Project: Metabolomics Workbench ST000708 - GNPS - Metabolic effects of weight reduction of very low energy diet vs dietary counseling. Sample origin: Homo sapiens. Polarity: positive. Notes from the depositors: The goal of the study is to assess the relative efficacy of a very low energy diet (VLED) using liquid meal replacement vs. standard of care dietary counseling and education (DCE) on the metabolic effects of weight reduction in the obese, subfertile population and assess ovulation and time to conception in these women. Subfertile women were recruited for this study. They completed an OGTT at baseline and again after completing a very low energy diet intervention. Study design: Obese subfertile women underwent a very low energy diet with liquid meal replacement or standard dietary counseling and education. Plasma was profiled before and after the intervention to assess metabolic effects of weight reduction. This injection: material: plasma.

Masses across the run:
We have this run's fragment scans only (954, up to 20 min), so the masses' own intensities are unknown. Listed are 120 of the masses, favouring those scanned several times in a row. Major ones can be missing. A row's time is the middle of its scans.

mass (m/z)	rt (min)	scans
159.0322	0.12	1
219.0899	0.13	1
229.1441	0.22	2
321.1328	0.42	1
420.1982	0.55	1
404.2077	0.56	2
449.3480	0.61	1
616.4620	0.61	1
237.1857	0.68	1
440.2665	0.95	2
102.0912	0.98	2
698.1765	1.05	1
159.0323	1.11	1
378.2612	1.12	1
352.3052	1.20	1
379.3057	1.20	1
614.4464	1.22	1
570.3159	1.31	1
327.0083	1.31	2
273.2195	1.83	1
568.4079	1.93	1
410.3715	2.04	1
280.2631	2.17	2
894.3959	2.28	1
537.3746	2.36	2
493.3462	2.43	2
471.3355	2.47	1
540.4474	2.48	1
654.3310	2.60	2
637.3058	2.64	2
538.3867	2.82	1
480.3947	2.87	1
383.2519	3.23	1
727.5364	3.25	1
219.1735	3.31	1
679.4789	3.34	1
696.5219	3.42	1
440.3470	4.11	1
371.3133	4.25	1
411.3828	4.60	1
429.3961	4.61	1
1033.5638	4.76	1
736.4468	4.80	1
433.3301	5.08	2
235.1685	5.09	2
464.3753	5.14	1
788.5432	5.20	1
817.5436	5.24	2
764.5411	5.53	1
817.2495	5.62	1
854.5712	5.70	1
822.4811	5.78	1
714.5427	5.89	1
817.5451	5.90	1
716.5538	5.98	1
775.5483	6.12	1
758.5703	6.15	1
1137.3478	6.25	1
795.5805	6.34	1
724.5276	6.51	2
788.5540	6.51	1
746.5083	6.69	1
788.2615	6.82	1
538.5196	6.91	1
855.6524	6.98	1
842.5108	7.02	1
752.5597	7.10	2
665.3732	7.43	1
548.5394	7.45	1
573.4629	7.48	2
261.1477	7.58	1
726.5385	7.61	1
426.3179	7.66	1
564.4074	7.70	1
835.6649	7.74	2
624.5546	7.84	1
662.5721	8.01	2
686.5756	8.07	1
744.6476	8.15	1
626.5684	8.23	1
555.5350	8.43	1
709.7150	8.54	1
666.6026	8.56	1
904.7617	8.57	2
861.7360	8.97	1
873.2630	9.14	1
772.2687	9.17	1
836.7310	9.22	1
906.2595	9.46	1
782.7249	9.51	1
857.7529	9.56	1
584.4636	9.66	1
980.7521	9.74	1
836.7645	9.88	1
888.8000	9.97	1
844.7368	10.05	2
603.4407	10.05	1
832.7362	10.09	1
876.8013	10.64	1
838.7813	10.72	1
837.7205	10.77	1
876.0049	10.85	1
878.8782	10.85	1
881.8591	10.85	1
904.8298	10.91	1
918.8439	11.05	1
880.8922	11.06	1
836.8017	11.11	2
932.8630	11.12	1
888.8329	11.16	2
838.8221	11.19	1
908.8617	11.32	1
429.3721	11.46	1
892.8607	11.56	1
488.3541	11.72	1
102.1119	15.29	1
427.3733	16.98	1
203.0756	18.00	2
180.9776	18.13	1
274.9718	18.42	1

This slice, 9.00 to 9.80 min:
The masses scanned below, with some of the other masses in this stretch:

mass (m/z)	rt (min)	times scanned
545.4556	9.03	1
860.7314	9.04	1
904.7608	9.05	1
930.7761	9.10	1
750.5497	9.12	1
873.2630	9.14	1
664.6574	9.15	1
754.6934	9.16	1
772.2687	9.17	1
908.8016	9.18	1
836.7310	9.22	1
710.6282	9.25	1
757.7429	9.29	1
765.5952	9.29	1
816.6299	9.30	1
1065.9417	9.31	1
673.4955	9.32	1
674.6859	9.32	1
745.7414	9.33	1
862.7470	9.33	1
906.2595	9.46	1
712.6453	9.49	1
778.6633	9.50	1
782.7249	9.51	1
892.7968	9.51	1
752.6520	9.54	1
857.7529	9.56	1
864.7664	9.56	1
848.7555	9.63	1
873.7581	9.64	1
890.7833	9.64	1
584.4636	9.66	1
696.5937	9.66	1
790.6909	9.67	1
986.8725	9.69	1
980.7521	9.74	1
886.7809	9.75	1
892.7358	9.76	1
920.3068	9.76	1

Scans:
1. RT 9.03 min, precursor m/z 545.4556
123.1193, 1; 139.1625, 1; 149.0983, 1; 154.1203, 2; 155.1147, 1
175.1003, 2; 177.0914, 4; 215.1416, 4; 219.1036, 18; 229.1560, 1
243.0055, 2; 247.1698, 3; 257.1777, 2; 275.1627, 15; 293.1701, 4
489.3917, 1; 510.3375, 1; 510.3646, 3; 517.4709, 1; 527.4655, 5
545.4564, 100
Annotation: Best ion formula, uncertain: C35H61O4+.

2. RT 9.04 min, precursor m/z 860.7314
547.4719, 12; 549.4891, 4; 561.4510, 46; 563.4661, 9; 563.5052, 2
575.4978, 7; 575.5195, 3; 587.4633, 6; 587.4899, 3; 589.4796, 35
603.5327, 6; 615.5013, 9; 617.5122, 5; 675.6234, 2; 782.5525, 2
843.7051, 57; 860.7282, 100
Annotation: Best ion formula, uncertain: C53H98NO7+.
Peak assignments:
  860.7282 precursor
  843.7051 C53H95O7+ (NH3 lost)
  617.5122 C39H69O5+
  615.5013 C39H67O5+
  603.5327 C39H71O4+
  589.4796 C37H65O5+
  587.4899 C34H67O7+
  587.4633 C37H63O5+
  563.4661 C35H63O5+
  561.4510 C35H61O5+
  549.4891 C35H65O4+
  547.4719 C35H63O4+

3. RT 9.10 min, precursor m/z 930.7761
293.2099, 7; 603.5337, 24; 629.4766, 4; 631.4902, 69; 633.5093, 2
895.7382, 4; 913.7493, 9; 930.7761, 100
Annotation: Best ion formula, uncertain: C57H104NO8+.
Peak assignments:
  930.7761 precursor
  913.7493 C57H101O8+ (NH3 lost)
  895.7382 C57H99O7+ (H2O + NH3 lost)
  631.4902 C39H67O6+
  629.4766 C39H65O6+
  603.5337 C39H71O4+
  293.2099 C18H29O3+

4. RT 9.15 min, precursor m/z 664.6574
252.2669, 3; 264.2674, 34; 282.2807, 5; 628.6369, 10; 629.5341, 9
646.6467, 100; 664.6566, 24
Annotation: Fragments are those of a ceramide. Mass fits Cer 18:1;O2/25:0, C43H85NO3, as [M+H]+. Double-bond positions are not determined.
Peak assignments:
  664.6566 precursor
  646.6467 C43H84NO2+ (H2O lost)
  628.6369 C43H82NO+ (2 H2O lost)
  282.2807 C18H36NO+
  264.2674 C18H34N+

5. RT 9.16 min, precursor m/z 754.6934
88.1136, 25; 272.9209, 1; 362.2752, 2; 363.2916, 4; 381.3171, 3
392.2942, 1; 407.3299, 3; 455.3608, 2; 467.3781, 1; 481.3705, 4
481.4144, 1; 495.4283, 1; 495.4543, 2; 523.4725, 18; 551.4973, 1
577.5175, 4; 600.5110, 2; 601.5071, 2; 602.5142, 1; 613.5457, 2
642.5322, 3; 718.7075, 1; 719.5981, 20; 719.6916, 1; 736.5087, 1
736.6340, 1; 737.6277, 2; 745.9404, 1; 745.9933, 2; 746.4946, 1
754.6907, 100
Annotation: The ion is C46H92NO6+. A better scan would help confirm this.

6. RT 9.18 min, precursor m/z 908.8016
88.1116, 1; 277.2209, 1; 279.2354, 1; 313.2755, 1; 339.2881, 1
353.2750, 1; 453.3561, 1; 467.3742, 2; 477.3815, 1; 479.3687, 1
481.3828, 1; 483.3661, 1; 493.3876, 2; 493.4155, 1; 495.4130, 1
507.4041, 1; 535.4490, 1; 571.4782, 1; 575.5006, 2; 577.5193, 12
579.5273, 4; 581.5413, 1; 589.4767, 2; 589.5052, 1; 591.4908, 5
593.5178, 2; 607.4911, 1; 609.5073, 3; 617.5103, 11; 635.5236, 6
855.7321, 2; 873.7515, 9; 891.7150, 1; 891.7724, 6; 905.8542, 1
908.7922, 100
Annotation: Neutral losses: NH3 to 891.7724. Low-mass fragments fit 88.1116 C5H14N+.

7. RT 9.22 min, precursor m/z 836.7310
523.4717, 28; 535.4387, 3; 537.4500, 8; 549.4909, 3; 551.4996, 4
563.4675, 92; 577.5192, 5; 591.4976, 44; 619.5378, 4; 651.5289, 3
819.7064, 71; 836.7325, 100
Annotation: C51H98NO7+; most likely C51H94O7 as [M+NH4]+. No structure assigned. Class: Glycerolipids.
Peak assignments:
  836.7325 precursor
  819.7064 C51H95O7+ (NH3 lost)
  591.4976 C37H67O5+
  577.5192 C37H69O4+
  563.4675 C35H63O5+
  551.4996 C35H67O4+
  537.4500 C33H61O5+
  523.4717 C33H63O4+

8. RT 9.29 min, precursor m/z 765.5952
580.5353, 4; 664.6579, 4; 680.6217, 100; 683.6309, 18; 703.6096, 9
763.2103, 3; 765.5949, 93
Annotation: Best ion formula, uncertain: C47H82NaO6+. Another ion of the same compound would help confirm this. Much of the strong signal is not assigned to this ion.

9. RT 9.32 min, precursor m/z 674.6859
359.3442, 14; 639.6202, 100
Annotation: Reads as inorganic or metal-containing ion.

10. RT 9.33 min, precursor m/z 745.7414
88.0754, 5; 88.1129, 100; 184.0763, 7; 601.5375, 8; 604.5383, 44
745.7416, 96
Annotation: Low-mass fragments fit 88.1129 C5H14N+, 88.0754 C4H10NO+.

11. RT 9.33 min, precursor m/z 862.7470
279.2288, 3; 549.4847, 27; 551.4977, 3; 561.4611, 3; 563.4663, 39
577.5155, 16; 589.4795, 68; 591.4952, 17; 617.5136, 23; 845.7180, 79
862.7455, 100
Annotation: C53H100NO7+; most likely C53H96O7 as [M+NH4]+. No structure assigned. Class: Glycerolipids.
Peak assignments:
  862.7455 precursor
  845.7180 C53H97O7+ (NH3 lost)
  617.5136 C39H69O5+
  591.4952 C37H67O5+
  589.4795 C37H65O5+
  577.5155 C37H69O4+
  563.4663 C35H63O5+
  549.4847 C35H65O4+

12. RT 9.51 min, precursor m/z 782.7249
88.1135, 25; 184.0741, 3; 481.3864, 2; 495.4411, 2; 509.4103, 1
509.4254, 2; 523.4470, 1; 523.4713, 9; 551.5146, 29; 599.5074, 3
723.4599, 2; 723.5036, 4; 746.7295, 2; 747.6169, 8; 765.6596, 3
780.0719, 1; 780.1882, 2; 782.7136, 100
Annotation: Best ion formula, uncertain: C48H96NO6+. A better scan would help confirm this.

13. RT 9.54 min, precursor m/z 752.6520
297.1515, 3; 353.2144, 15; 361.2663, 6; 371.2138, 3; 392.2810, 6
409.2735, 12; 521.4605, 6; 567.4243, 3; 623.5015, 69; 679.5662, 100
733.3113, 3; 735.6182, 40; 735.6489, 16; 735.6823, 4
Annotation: Candidate ion formulas, none certain: C49H86NO4+, score 0.40.

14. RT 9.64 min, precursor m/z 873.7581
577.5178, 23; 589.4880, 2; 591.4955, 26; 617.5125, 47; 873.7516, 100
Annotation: Best ion formula, uncertain: C55H101O7+.
Peak assignments:
  873.7516 precursor
  617.5125 C39H69O5+
  591.4955 C37H67O5+
  577.5178 C37H69O4+

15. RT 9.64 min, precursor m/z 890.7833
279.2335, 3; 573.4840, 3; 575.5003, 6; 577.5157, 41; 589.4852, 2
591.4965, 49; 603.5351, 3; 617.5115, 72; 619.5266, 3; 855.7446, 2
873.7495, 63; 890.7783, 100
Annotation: Best ion formula, uncertain: C55H104NO7+.
Peak assignments:
  890.7783 precursor
  873.7495 C55H101O7+ (NH3 lost)
  619.5266 C39H71O5+
  617.5115 C39H69O5+
  591.4965 C37H67O5+
  577.5157 C37H69O4+
  575.5003 C37H67O4+
  573.4840 C37H65O4+

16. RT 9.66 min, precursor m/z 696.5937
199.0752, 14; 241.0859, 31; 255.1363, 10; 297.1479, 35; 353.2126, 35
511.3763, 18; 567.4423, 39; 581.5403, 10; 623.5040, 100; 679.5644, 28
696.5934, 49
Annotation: Best ion formula, uncertain: C45H78NO4+.
Peak assignments:
  696.5934 precursor
  679.5644 C45H75O4+ (NH3 lost)
  623.5040 C41H67O4+ (C4H11N lost)
  567.4423 C37H59O4+ (C8H19N lost)
  511.3763 C33H51O4+ (C12H27N lost)
  353.2126 C23H29O3+
  297.1479 C19H21O3+
  255.1363 C17H19O2+
  241.0859 C15H13O3+
  199.0752 C13H11O2+

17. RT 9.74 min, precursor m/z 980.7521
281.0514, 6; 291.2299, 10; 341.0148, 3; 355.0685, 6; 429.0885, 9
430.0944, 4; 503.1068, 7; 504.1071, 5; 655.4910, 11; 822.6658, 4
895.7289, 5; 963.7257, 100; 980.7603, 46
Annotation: Best ion formula, uncertain: C58H103NNaO9+. Another ion of the same compound would help confirm this.
Peak assignments:
  980.7603 precursor
  963.7257 C58H100NaO9+ (NH3 lost)

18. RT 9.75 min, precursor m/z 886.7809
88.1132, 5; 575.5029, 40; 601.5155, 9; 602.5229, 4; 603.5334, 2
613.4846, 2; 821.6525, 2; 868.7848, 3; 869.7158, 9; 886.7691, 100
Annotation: The ion is C56H104NO6+. Class: Glycerolipids.
Peak assignments:
  603.5334 C39H71O4+
  602.5229 C39H70O4+•
  601.5155 C39H69O4+
  575.5029 C37H67O4+

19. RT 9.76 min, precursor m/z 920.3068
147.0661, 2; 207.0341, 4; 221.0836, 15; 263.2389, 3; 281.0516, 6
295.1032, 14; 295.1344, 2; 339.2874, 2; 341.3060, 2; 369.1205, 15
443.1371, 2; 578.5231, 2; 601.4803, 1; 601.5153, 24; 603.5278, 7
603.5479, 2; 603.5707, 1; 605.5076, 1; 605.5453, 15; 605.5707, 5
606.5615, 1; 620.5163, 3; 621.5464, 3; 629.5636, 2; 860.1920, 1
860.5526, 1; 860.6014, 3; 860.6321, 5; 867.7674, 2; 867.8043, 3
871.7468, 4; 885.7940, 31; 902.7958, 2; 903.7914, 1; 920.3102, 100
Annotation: Reads as siloxane background ion. A better scan would help confirm this.

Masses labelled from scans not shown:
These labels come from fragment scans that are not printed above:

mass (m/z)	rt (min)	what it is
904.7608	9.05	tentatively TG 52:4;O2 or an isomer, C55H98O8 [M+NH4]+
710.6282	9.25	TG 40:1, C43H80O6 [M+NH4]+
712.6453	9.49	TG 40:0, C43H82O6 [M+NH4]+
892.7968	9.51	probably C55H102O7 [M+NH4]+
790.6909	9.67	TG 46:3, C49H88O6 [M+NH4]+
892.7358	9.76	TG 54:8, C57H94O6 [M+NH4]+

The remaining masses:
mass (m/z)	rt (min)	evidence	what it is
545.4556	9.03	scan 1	tentatively C35H61O4+
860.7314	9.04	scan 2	tentatively C53H98NO7+
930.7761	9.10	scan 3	tentatively C57H104NO8+
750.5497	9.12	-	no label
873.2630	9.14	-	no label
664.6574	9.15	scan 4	Cer 18:1;O2/25:0, C43H85NO3 [M+H]+
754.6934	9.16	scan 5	probably C46H92NO6+
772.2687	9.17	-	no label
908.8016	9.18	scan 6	no label
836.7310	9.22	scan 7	probably C51H94O7 [M+NH4]+
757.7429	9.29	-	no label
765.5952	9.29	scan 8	tentatively C47H82NaO6+ (the spectrum may be mixed)
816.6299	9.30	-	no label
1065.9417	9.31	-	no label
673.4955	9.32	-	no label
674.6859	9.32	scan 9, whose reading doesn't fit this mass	no label
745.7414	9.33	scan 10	no label
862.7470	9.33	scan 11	probably C53H96O7 [M+NH4]+
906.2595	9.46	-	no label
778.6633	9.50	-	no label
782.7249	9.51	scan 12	tentatively C48H96NO6+
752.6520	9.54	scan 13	no label
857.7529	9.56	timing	probably [M+H-H2O]+ of the molecule that gives 892.7968 (C55H102O7)
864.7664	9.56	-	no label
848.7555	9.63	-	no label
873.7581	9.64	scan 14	tentatively C55H101O7+
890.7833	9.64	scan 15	tentatively C55H104NO7+
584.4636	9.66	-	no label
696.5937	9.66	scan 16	tentatively C45H78NO4+
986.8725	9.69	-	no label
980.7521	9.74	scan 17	tentatively C58H103NNaO9+
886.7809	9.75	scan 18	C56H104NO6+
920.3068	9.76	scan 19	probably a siloxane background ion

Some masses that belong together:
- At 9.51 min, 2 masses probably come from one molecule, C55H102O7: 892.7968 [M+NH4]+ and 857.7529 [M+H-H2O]+.